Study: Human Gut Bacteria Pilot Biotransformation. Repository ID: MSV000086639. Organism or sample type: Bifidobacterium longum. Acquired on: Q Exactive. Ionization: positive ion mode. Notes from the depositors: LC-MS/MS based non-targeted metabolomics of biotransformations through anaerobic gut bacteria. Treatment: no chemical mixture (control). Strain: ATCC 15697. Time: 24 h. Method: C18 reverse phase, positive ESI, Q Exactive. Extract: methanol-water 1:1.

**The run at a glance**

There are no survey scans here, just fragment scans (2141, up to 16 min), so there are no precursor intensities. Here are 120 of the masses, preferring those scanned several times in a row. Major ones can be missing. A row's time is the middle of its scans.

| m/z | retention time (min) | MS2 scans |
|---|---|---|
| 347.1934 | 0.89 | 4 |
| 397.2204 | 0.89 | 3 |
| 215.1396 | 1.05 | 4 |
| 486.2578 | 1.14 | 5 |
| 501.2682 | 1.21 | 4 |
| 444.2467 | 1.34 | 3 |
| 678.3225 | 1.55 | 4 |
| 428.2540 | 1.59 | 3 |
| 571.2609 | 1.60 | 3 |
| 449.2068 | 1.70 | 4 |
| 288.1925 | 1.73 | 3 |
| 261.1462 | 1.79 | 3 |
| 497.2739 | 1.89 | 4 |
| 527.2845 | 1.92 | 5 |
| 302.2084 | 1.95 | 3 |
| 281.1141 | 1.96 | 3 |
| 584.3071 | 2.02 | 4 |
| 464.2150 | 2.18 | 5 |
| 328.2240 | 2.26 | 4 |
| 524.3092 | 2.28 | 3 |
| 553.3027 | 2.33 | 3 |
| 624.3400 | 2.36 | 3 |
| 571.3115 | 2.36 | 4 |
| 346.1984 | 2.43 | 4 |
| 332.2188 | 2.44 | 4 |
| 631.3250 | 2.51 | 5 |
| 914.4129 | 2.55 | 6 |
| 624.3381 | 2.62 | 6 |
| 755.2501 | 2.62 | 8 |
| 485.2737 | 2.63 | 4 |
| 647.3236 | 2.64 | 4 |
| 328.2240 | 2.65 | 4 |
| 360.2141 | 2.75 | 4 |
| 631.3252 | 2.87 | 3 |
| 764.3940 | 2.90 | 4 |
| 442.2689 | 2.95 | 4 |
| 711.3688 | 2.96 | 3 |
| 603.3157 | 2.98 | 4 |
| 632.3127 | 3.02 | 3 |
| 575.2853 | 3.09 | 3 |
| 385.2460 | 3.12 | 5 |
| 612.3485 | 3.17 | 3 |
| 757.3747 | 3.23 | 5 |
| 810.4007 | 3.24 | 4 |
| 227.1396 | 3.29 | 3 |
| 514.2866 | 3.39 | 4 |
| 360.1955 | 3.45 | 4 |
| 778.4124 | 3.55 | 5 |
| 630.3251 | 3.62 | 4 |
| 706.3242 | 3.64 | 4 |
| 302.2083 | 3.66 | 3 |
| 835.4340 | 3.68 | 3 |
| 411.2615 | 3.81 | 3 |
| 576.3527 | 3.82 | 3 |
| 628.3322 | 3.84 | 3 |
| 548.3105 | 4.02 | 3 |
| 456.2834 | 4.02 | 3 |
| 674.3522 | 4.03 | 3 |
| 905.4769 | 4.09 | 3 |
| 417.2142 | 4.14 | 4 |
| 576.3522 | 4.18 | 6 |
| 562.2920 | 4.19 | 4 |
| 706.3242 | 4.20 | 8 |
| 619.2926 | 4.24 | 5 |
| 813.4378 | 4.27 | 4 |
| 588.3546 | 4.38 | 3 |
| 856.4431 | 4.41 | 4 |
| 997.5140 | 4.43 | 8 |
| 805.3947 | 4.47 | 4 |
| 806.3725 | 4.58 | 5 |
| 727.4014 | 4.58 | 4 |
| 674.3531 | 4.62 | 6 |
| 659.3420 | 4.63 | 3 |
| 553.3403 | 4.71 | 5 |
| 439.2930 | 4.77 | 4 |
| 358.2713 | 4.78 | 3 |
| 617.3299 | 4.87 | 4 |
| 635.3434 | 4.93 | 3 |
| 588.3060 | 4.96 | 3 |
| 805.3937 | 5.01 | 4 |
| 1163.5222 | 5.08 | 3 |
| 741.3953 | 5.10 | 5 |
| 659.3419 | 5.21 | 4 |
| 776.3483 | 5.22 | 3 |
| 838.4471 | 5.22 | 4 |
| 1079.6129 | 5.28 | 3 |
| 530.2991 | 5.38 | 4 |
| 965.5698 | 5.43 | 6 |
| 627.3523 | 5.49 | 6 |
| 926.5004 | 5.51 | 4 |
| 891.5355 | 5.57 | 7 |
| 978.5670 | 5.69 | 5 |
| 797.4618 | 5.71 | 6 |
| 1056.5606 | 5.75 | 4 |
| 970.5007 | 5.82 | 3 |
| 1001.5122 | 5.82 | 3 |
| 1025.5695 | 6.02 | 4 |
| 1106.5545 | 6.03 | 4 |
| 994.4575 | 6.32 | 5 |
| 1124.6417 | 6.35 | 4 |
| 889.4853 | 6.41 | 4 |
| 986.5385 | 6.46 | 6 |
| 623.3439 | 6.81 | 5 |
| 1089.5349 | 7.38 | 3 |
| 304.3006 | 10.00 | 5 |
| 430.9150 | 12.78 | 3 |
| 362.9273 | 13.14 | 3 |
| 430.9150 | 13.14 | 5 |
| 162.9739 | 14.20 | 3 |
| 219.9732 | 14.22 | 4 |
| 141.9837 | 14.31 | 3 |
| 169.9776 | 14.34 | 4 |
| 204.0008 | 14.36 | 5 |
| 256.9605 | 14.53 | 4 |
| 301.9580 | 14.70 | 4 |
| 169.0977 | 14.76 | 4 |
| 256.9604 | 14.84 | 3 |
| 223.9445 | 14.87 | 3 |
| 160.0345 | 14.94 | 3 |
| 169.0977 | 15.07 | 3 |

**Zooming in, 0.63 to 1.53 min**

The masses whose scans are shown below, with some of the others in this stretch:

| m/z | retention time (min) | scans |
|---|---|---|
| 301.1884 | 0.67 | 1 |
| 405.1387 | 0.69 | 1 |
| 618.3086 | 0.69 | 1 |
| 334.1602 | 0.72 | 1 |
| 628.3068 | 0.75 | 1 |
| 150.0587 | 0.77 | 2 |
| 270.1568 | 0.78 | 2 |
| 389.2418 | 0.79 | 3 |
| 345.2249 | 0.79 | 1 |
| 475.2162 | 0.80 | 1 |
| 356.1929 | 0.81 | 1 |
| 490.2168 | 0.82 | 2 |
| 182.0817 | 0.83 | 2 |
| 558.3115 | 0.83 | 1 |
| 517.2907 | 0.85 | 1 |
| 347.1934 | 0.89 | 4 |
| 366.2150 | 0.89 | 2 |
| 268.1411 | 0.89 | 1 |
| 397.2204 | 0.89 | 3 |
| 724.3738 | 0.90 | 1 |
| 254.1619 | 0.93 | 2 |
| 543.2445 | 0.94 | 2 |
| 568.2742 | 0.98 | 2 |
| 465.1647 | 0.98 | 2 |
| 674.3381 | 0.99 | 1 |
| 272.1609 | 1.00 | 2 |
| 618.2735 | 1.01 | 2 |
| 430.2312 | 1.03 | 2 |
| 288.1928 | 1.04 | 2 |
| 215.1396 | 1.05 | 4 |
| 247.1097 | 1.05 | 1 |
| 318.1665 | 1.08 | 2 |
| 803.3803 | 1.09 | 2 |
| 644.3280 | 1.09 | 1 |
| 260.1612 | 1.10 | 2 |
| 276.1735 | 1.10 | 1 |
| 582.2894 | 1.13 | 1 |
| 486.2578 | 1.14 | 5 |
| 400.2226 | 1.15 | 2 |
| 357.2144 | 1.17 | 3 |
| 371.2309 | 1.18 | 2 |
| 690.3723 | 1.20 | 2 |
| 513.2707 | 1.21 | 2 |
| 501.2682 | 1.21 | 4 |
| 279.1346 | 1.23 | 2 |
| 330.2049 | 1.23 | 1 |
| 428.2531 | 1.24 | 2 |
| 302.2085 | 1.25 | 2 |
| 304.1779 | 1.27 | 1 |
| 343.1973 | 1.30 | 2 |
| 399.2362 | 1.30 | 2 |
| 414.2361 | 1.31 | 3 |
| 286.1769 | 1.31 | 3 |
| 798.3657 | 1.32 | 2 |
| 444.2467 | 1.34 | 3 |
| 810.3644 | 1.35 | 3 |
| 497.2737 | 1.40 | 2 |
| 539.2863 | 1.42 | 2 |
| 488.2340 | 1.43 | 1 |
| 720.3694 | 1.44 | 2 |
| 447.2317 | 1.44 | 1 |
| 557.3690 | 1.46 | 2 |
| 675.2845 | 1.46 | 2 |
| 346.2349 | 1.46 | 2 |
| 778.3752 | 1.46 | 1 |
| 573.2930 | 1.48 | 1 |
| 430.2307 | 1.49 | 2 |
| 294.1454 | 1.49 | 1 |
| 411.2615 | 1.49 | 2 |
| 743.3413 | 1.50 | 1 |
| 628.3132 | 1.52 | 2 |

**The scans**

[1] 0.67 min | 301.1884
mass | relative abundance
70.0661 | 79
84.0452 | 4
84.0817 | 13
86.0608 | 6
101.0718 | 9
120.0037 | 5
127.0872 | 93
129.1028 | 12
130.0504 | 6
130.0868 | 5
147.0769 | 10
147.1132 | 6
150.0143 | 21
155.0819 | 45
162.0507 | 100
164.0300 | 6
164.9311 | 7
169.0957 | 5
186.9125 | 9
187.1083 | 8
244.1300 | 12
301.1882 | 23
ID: Small ions: 155.0819 C7H11N2O2+, 147.1132 C6H15N2O2+, 147.0769 C5H11N2O3+, 130.0504 C5H8NO3+, 129.1028 C6H13N2O+, 127.0872 C6H11N2O+, 101.0718 C4H9N2O+, 86.0608 C4H8NO+, 84.0817 C5H10N+. No formula scored well. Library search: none.

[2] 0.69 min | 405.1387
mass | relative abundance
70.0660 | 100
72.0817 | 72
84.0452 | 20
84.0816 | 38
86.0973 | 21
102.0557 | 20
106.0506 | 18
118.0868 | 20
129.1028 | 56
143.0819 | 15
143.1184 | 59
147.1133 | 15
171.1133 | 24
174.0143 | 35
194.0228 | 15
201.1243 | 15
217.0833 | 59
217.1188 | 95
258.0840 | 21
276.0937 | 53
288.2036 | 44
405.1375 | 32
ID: Small ions: 171.1133 C8H15N2O2+, 147.1133 C6H15N2O2+, 143.1184 C7H15N2O+, 143.0819 C6H11N2O2+, 129.1028 C6H13N2O+, 118.0868 C5H12NO2+, 106.0506 C3H8NO3+, 102.0557 C4H8NO2+, 86.0973 C5H12N+, 84.0816 C5H10N+, 84.0452 C4H6NO+. No formula scored well. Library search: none.

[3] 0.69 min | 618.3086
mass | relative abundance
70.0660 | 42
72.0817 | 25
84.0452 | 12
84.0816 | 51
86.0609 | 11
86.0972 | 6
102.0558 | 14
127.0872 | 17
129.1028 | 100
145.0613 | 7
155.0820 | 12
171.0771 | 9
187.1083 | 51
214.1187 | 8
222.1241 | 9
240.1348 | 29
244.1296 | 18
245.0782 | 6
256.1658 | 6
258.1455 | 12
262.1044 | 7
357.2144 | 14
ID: Best ion formula, uncertain: C29H44N7O6S+. (p = 0.57).
Annotated peaks:
357.2144 C16H29N4O5+
262.1044 C9H16N3O6+
258.1455 C11H20N3O4+
256.1658 C12H22N3O3+
244.1296 C10H18N3O4+
240.1348 C11H18N3O3+
222.1241 C11H16N3O2+
214.1187 C9H16N3O3+
187.1083 C8H15N2O3+
171.0771 C7H11N2O3+
155.0820 C7H11N2O2+
145.0613 C5H9N2O3+
129.1028 C6H13N2O+
127.0872 C6H11N2O+
102.0558 C4H8NO2+
86.0972 C5H12N+
86.0609 C4H8NO+
84.0816 C5H10N+
84.0452 C4H6NO+
72.0817 C4H10N+
70.0660 C4H8N+

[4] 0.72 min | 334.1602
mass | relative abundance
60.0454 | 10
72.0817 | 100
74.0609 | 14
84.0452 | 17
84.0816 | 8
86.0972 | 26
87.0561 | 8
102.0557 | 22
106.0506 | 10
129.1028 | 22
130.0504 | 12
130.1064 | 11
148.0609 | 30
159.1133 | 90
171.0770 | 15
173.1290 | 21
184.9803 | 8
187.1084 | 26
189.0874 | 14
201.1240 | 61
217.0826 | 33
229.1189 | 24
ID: Tentatively Ser-Val-Glu, CC(C)C(NC(=O)C(N)CO)C(=O)NC(CCC(=O)O)C(=O)O or a related isomer (C13H23N3O7, [M+H]+). (p = 0.50). Likely class: Polypeptides.
Annotated peaks:
229.1189 C10H17N2O4+
217.0826 C8H13N2O5+
201.1240 C9H17N2O3+
189.0874 C7H13N2O4+
187.1084 C8H15N2O3+
173.1290 C8H17N2O2+
171.0770 C7H11N2O3+
159.1133 C7H15N2O2+
148.0609 C5H10NO4+
130.0504 C5H8NO3+
129.1028 C6H13N2O+
106.0506 C3H8NO3+
102.0557 C4H8NO2+
87.0561 C3H7N2O+
86.0972 C5H12N+
84.0816 C5H10N+
84.0452 C4H6NO+
74.0609 C3H8NO+
72.0817 C4H10N+
60.0454 C2H6NO+

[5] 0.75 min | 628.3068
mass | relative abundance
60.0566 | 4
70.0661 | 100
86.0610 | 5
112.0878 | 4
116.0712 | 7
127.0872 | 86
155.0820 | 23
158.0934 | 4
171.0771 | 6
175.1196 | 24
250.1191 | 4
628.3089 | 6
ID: Best ion formula, uncertain: C25H42N9O10+. (p = 0.83). Likely class: Polypeptides.
Annotated peaks:
628.3089 precursor
250.1191 C12H16N3O3+
175.1196 C6H15N4O2+
171.0771 C7H11N2O3+
158.0934 C6H12N3O2+
155.0820 C7H11N2O2+
127.0872 C6H11N2O+
116.0712 C5H10NO2+
112.0878 C5H10N3+
86.0610 C4H8NO+
70.0661 C4H8N+

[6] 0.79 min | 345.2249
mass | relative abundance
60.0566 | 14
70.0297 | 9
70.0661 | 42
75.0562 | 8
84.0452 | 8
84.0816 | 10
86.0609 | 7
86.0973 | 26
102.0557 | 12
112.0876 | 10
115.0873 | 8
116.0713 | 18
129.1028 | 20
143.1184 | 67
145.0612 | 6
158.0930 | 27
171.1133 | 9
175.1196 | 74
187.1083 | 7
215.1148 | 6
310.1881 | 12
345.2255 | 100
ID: Tentatively Gly-Ile-Arg, CCC(C)C(NC(=O)CN)C(=O)NC(CCCN=C(N)N)C(=O)O or a related isomer (C14H28N6O4, [M+H]+). (p = 0.52). Likely class: Polypeptides.
Annotated peaks:
345.2255 precursor
310.1881 C14H24N5O3+
215.1148 C8H15N4O3+
187.1083 C8H15N2O3+
175.1196 C6H15N4O2+
171.1133 C8H15N2O2+
158.0930 C6H12N3O2+
145.0612 C5H9N2O3+
143.1184 C7H15N2O+
129.1028 C6H13N2O+
116.0713 C5H10NO2+
115.0873 C5H11N2O+
112.0876 C5H10N3+
102.0557 C4H8NO2+
86.0973 C5H12N+
86.0609 C4H8NO+
84.0816 C5H10N+
84.0452 C4H6NO+
75.0562 C2H7N2O+
70.0661 C4H8N+
70.0297 C3H4NO+

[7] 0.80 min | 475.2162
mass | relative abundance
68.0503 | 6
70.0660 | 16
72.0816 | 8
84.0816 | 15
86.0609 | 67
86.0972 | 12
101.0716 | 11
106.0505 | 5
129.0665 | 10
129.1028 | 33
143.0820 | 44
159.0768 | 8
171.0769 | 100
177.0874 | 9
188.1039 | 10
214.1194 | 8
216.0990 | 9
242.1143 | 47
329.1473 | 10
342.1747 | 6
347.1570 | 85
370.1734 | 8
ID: Small ions: 171.0769 C7H11N2O3+, 159.0768 C6H11N2O3+, 143.0820 C6H11N2O2+, 129.1028 C6H13N2O+, 129.0665 C5H9N2O2+, 106.0505 C3H8NO3+, 101.0716 C4H9N2O+, 86.0972 C5H12N+, 86.0609 C4H8NO+, 84.0816 C5H10N+, 72.0816 C4H10N+, 68.0503 C4H6N+. No formula scored well. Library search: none.

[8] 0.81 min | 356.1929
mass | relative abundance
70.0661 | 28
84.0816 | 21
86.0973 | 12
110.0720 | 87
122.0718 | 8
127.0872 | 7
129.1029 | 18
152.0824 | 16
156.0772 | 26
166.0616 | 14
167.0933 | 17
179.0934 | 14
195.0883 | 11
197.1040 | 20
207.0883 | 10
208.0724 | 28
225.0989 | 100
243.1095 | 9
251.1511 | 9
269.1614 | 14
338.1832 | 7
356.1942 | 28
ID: C15H26N5O5+; most likely C15H25N5O5 as [M+H]+. No structure assigned. (p = 1.00).
Candidates for C15H25N5O5 [M+H]+, with the chance of each:
CCC(C)C(NC(=O)C(Cc1cnc[nH]1)NC(=O)C(N)CO)C(=O)O 0.11
CC(C)CC(NC(=O)C(Cc1cnc[nH]1)NC(=O)C(N)CO)C(=O)O 0.04
other 0.85
Annotated peaks:
356.1942 precursor
338.1832 C15H24N5O4+
269.1614 C12H21N4O3+
251.1511 C12H19N4O2+
243.1095 C9H15N4O4+
225.0989 C9H13N4O3+
208.0724 C9H10N3O3+
207.0883 C9H11N4O2+
197.1040 C8H13N4O2+
195.0883 C8H11N4O2+
179.0934 C8H11N4O+
167.0933 C7H11N4O+
166.0616 C7H8N3O2+
156.0772 C6H10N3O2+
152.0824 C7H10N3O+
129.1029 C6H13N2O+
127.0872 C6H11N2O+
122.0718 C6H8N3+
110.0720 C5H8N3+
86.0973 C5H12N+
84.0816 C5H10N+
70.0661 C4H8N+

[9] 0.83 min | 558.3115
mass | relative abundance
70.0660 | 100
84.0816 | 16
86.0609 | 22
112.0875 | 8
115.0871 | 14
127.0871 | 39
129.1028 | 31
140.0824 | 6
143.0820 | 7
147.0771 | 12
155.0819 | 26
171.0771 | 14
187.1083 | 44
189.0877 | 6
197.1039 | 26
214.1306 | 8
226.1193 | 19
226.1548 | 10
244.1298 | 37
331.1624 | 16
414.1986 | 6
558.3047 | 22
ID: Small ions: 171.0771 C7H11N2O3+, 155.0819 C7H11N2O2+, 147.0771 C5H11N2O3+, 143.0820 C6H11N2O2+, 140.0824 C6H10N3O+, 129.1028 C6H13N2O+, 127.0871 C6H11N2O+, 115.0871 C5H11N2O+, 112.0875 C5H10N3+, 86.0609 C4H8NO+, 84.0816 C5H10N+. No formula scored well. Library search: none.

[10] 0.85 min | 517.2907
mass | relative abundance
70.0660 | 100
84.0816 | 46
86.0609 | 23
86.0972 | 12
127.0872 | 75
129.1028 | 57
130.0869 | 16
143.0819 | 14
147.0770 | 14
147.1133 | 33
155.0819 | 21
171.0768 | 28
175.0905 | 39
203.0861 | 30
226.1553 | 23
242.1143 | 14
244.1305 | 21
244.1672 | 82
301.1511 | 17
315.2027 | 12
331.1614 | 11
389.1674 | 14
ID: Small ions: 171.0768 C7H11N2O3+, 155.0819 C7H11N2O2+, 147.1133 C6H15N2O2+, 147.0770 C5H11N2O3+, 143.0819 C6H11N2O2+, 130.0869 C6H12NO2+, 129.1028 C6H13N2O+, 127.0872 C6H11N2O+, 86.0972 C5H12N+, 86.0609 C4H8NO+, 84.0816 C5H10N+. No formula scored well. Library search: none.

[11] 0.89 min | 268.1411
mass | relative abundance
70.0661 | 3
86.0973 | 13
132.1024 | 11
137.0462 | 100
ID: C11H18N5O3+; most likely C11H17N5O3 as [M+H]+. No structure assigned. (p = 0.84). Likely class: Carboxylic acids and derivatives. A better scan would help confirm this.
Annotated peaks:
137.0462 C5H5N4O+
132.1024 C6H14NO2+
86.0973 C5H12N+

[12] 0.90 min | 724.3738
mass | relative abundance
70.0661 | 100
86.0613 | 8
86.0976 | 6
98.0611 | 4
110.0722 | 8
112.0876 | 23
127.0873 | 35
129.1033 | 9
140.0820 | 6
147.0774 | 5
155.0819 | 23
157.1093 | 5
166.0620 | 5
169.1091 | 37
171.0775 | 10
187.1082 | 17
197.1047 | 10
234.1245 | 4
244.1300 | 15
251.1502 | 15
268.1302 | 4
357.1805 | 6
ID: Small ions: 171.0775 C7H11N2O3+, 169.1091 C7H13N4O+, 155.0819 C7H11N2O2+, 140.0820 C6H10N3O+, 129.1033 C6H13N2O+, 127.0873 C6H11N2O+, 112.0876 C5H10N3+. No formula scored well. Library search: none.

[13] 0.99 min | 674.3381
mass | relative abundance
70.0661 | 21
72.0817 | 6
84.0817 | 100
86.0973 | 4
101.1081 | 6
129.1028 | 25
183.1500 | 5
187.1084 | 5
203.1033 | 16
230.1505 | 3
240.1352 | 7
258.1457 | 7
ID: Best ion formula, uncertain: C28H48N7O12+. A better scan would help confirm this. (p = 0.88).
Annotated peaks:
258.1457 C11H20N3O4+
240.1352 C11H18N3O3+
203.1033 C8H15N2O4+
187.1084 C8H15N2O3+
183.1500 C10H19N2O+
129.1028 C6H13N2O+
101.1081 C5H13N2+
84.0817 C5H10N+
72.0817 C4H10N+
70.0661 C4H8N+

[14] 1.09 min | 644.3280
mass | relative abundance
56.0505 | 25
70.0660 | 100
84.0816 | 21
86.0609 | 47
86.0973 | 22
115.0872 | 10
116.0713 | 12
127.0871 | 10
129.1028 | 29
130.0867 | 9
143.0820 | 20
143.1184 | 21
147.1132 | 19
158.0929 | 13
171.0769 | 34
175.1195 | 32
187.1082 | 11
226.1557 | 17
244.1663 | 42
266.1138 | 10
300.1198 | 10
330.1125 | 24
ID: Small ions: 171.0769 C7H11N2O3+, 158.0929 C6H12N3O2+, 147.1132 C6H15N2O2+, 143.1184 C7H15N2O+, 143.0820 C6H11N2O2+, 130.0867 C6H12NO2+, 129.1028 C6H13N2O+, 127.0871 C6H11N2O+, 116.0713 C5H10NO2+, 115.0872 C5H11N2O+, 86.0973 C5H12N+, 86.0609 C4H8NO+, 84.0816 C5H10N+. No formula scored well. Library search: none.

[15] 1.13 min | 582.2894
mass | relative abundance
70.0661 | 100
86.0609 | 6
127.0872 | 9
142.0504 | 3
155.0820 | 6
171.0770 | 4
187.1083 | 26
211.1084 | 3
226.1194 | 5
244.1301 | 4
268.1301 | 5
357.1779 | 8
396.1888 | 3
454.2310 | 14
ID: Best ion formula, uncertain: C25H40N7O9+. (p = 0.61).
Annotated peaks:
454.2310 C20H32N5O7+
357.1779 C15H25N4O6+
268.1301 C12H18N3O4+
244.1301 C10H18N3O4+
226.1194 C10H16N3O3+
187.1083 C8H15N2O3+
155.0820 C7H11N2O2+
127.0872 C6H11N2O+
86.0609 C4H8NO+
70.0661 C4H8N+

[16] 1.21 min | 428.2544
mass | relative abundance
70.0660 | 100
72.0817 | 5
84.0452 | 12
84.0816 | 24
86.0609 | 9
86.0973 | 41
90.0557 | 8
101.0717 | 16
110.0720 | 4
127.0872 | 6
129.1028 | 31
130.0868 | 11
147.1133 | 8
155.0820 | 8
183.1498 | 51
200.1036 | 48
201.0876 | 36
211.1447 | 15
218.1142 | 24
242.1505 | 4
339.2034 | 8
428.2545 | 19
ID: Small ions: 155.0820 C7H11N2O2+, 147.1133 C6H15N2O2+, 130.0868 C6H12NO2+, 129.1028 C6H13N2O+, 127.0872 C6H11N2O+, 101.0717 C4H9N2O+, 90.0557 C3H8NO2+, 86.0973 C5H12N+, 86.0609 C4H8NO+, 84.0816 C5H10N+, 84.0452 C4H6NO+. No formula scored well. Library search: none.

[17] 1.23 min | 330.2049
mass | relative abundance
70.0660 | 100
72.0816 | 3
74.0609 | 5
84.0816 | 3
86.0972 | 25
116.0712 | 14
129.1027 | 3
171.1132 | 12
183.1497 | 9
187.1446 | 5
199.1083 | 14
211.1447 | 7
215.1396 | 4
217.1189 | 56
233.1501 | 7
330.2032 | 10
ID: Tentatively Ile-Pro-Thr, CCC(C)C(N)C(=O)N1CCCC1C(=O)NC(C(=O)O)C(C)O or a related isomer (C15H27N3O5, [M+H]+). (p = 0.60). Likely class: Carboxylic acids and derivatives.
Annotated peaks:
330.2032 precursor
233.1501 C10H21N2O4+
217.1189 C9H17N2O4+
215.1396 C10H19N2O3+
211.1447 C11H19N2O2+
199.1083 C9H15N2O3+
187.1446 C9H19N2O2+
183.1497 C10H19N2O+
171.1132 C8H15N2O2+
116.0712 C5H10NO2+
86.0972 C5H12N+
74.0609 C3H8NO+
70.0660 C4H8N+

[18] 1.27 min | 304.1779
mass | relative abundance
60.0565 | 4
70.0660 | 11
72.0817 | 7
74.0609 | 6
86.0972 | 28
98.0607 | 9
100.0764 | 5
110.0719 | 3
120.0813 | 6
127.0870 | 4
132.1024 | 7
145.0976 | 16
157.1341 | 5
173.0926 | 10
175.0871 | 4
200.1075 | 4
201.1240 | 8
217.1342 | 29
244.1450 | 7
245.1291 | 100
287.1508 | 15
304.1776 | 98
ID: Best ion formula, uncertain: C15H22N5O2+. (p = 0.74).
Candidates for C15H21N5O2 [M+H]+, with the chance of each:
N=C(N)NCCCC1NC(=O)C(Cc2ccccc2)NC1=O 0.18
other 0.82
Annotated peaks:
304.1776 precursor
287.1508 C15H19N4O2+
245.1291 C14H17N2O2+
244.1450 C14H18N3O+
217.1342 C13H17N2O+
200.1075 C13H14NO+
157.1341 C8H17N2O+
145.0976 C6H13N2O2+
132.1024 C6H14NO2+
127.0870 C6H11N2O+
120.0813 C8H10N+
100.0764 C5H10NO+
98.0607 C5H8NO+
86.0972 C5H12N+
74.0609 C3H8NO+
72.0817 C4H10N+
70.0660 C4H8N+

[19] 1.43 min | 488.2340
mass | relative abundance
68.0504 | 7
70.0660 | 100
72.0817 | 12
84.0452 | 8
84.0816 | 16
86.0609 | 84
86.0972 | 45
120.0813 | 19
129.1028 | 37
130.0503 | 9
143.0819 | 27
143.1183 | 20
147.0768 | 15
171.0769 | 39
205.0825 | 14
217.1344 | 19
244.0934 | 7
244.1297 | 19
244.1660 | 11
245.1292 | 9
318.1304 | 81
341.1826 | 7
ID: Tentatively CC(C)CC(NC(=O)CN)C(=O)N1CC(O)CC1C(=O)NCC(=O)NC(CCC(=O)O)C(=O)O or a related isomer (C20H33N5O9, [M+H]+). (p = 0.50).
Candidates for C20H33N5O9 [M+H]+, with the chance of each:
CC(C)CC(NC(=O)CN)C(=O)N1CC(O)CC1C(=O)NCC(=O)NC(CCC(=O)O)C(=O)O 0.24
other 0.76
Annotated peaks:
318.1304 C12H20N3O7+
245.1292 C14H17N2O2+
244.1660 C11H22N3O3+
244.1297 C10H18N3O4+
244.0934 C9H14N3O5+
217.1344 C13H17N2O+
205.0825 C7H13N2O5+
171.0769 C7H11N2O3+
147.0768 C5H11N2O3+
143.1183 C7H15N2O+
143.0819 C6H11N2O2+
130.0503 C5H8NO3+
129.1028 C6H13N2O+
120.0813 C8H10N+
86.0972 C5H12N+
86.0609 C4H8NO+
84.0816 C5H10N+
84.0452 C4H6NO+
72.0817 C4H10N+
70.0660 C4H8N+
68.0504 C4H6N+

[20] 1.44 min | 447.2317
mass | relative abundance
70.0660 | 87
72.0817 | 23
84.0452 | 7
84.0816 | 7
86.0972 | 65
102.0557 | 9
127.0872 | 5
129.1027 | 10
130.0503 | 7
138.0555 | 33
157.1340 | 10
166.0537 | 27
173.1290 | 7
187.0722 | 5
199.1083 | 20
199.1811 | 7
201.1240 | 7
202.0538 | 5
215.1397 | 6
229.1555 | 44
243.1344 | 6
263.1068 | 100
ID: Small ions: 173.1290 C8H17N2O2+, 157.1340 C8H17N2O+, 138.0555 C7H8NO2+, 130.0503 C5H8NO3+, 129.1027 C6H13N2O+, 102.0557 C4H8NO2+, 86.0972 C5H12N+, 84.0816 C5H10N+, 84.0452 C4H6NO+. No formula scored well. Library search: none.

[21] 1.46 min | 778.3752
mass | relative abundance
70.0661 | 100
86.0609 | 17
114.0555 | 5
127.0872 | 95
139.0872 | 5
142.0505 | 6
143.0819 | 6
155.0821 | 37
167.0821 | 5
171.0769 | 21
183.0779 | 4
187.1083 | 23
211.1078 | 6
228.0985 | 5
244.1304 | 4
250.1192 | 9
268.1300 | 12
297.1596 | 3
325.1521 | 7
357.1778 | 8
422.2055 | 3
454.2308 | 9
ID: Best ion formula, uncertain: C34H52N9O12+. This spectrum alone may not be enough to confirm it. (p = 0.50).
Annotated peaks:
268.1300 C12H18N3O4+
250.1192 C12H16N3O3+
244.1304 C10H18N3O4+
228.0985 C9H14N3O4+
211.1078 C10H15N2O3+
187.1083 C8H15N2O3+
171.0769 C7H11N2O3+
167.0821 C8H11N2O2+
155.0821 C7H11N2O2+
143.0819 C6H11N2O2+
142.0505 C6H8NO3+
139.0872 C7H11N2O+
127.0872 C6H11N2O+
114.0555 C5H8NO2+
86.0609 C4H8NO+
70.0661 C4H8N+

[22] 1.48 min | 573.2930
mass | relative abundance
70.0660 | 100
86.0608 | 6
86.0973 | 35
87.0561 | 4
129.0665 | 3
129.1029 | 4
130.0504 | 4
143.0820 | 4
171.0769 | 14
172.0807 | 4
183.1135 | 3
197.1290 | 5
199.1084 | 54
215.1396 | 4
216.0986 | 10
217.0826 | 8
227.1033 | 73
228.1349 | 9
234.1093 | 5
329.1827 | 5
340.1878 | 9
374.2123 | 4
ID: Small ions: 171.0769 C7H11N2O3+, 86.0973 C5H12N+, 86.0608 C4H8NO+. No formula scored well. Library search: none.

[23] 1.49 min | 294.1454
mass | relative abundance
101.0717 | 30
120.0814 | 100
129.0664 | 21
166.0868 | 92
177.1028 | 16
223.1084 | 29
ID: Likely Ala-Gly-Phe, CC(N)C(=O)NCC(=O)NC(Cc1ccccc1)C(=O)O or a close isomer (C14H19N3O4, [M+H]+). (p = 0.75). Likely class: Polypeptides.
Annotated peaks:
223.1084 C11H15N2O3+
177.1028 C10H13N2O+
166.0868 C9H12NO2+
129.0664 C5H9N2O2+
120.0814 C8H10N+
101.0717 C4H9N2O+

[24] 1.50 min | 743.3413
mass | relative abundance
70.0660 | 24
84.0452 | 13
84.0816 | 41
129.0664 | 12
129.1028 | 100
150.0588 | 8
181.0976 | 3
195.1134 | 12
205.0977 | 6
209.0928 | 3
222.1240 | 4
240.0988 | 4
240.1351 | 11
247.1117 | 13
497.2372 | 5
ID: C31H51N8O11S+; most likely C31H50N8O11S as [M+H]+. No structure assigned. (p = 0.87). Likely class: Polypeptides.
Candidates for C31H50N8O11S [M+H]+, with the chance of each:
CSCCC(NC(=O)C1CCCN1C(=O)C(CCC(=O)O)NC(=O)C(CCCCN)NC(=O)C(CCC(N)=O)NC(=O)C1CCC(=O)N1)C(=O)O (in silico) 0.17
other 0.83
Annotated peaks:
240.1351 C11H18N3O3+
150.0588 C5H12NO2S+
129.1028 C6H13N2O+
129.0664 C5H9N2O2+
84.0816 C5H10N+
84.0452 C4H6NO+
70.0660 C4H8N+

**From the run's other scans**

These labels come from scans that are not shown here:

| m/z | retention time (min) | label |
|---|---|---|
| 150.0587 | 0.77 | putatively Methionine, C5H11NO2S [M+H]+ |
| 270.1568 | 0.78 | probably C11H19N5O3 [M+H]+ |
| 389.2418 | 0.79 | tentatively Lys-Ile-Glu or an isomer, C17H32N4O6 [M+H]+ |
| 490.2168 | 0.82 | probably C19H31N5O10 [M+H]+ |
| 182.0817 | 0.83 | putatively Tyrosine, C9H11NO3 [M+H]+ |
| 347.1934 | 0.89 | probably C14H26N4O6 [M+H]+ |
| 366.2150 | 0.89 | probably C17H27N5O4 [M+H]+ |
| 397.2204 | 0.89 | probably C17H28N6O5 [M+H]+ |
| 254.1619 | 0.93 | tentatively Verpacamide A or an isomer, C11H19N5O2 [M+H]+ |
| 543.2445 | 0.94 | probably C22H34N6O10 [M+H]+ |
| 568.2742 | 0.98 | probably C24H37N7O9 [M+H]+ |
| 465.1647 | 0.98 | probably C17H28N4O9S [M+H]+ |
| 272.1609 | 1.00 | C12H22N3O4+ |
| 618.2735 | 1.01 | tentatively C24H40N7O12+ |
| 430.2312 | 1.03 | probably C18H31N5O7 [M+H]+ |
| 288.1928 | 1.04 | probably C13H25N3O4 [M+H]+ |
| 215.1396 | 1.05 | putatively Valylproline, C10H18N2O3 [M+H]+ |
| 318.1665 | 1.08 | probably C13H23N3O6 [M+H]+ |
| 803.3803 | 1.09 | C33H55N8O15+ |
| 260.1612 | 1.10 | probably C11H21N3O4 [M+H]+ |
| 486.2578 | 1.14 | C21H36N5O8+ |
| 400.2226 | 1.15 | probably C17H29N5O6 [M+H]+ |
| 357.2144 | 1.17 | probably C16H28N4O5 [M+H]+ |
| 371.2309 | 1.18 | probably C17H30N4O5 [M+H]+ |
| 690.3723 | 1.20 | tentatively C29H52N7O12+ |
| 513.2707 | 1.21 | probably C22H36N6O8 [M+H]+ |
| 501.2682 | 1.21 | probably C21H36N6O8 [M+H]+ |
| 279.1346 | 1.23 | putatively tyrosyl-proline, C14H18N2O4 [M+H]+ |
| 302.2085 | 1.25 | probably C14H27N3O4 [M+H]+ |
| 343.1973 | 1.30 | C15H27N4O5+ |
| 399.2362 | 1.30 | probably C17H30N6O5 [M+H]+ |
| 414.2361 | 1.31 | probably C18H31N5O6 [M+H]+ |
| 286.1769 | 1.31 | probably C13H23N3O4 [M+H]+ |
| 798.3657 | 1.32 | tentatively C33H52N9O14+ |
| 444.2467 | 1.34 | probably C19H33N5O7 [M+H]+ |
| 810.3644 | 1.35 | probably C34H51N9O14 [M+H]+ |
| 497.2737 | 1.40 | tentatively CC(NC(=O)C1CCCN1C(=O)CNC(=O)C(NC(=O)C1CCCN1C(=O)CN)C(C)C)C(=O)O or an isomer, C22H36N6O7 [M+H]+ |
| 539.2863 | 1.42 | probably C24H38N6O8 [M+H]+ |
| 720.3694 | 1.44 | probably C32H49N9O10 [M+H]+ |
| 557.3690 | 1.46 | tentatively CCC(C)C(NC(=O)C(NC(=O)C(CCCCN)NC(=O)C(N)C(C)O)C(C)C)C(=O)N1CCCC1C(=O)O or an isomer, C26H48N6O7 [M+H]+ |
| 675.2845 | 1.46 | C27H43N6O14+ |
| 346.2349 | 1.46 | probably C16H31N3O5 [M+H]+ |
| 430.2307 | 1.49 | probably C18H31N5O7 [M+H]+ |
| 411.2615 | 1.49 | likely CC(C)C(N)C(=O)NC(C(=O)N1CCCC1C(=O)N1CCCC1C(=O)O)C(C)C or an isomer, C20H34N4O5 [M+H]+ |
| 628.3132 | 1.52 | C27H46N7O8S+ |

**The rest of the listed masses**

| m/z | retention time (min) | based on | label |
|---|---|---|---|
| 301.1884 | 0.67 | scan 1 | no label |
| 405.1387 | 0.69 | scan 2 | no label |
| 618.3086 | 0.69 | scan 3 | tentatively C29H44N7O6S+ |
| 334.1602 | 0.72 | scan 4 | tentatively Ser-Val-Glu or an isomer, C13H23N3O7 [M+H]+ |
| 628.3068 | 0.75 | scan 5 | tentatively C25H42N9O10+ |
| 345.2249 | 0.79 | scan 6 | tentatively Gly-Ile-Arg or an isomer, C14H28N6O4 [M+H]+ |
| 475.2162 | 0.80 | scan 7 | no label |
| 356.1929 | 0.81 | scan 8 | probably C15H25N5O5 [M+H]+ |
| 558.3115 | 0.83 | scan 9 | no label |
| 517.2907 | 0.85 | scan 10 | no label |
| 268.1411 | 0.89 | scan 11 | probably C11H17N5O3 [M+H]+ |
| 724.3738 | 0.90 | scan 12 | no label |
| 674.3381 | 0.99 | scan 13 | tentatively C28H48N7O12+ |
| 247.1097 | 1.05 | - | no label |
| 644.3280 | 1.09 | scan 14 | no label |
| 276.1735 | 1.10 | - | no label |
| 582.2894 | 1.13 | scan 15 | tentatively C25H40N7O9+ |
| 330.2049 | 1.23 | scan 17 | tentatively Ile-Pro-Thr or an isomer, C15H27N3O5 [M+H]+ |
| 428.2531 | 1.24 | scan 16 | no label |
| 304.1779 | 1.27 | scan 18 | tentatively C15H22N5O2+ |
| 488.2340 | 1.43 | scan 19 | tentatively CC(C)CC(NC(=O)CN)C(=O)N1CC(O)CC1C(=O)NCC(=O)NC(CCC(=O)O)C(=O)O or an isomer, C20H33N5O9 [M+H]+ |
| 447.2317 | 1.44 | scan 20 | no label |
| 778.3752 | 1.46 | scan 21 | tentatively C34H52N9O12+ |
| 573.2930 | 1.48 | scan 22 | no label |
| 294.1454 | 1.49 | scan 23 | likely Ala-Gly-Phe or an isomer, C14H19N3O4 [M+H]+ |
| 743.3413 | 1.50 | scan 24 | probably C31H50N8O11S [M+H]+ |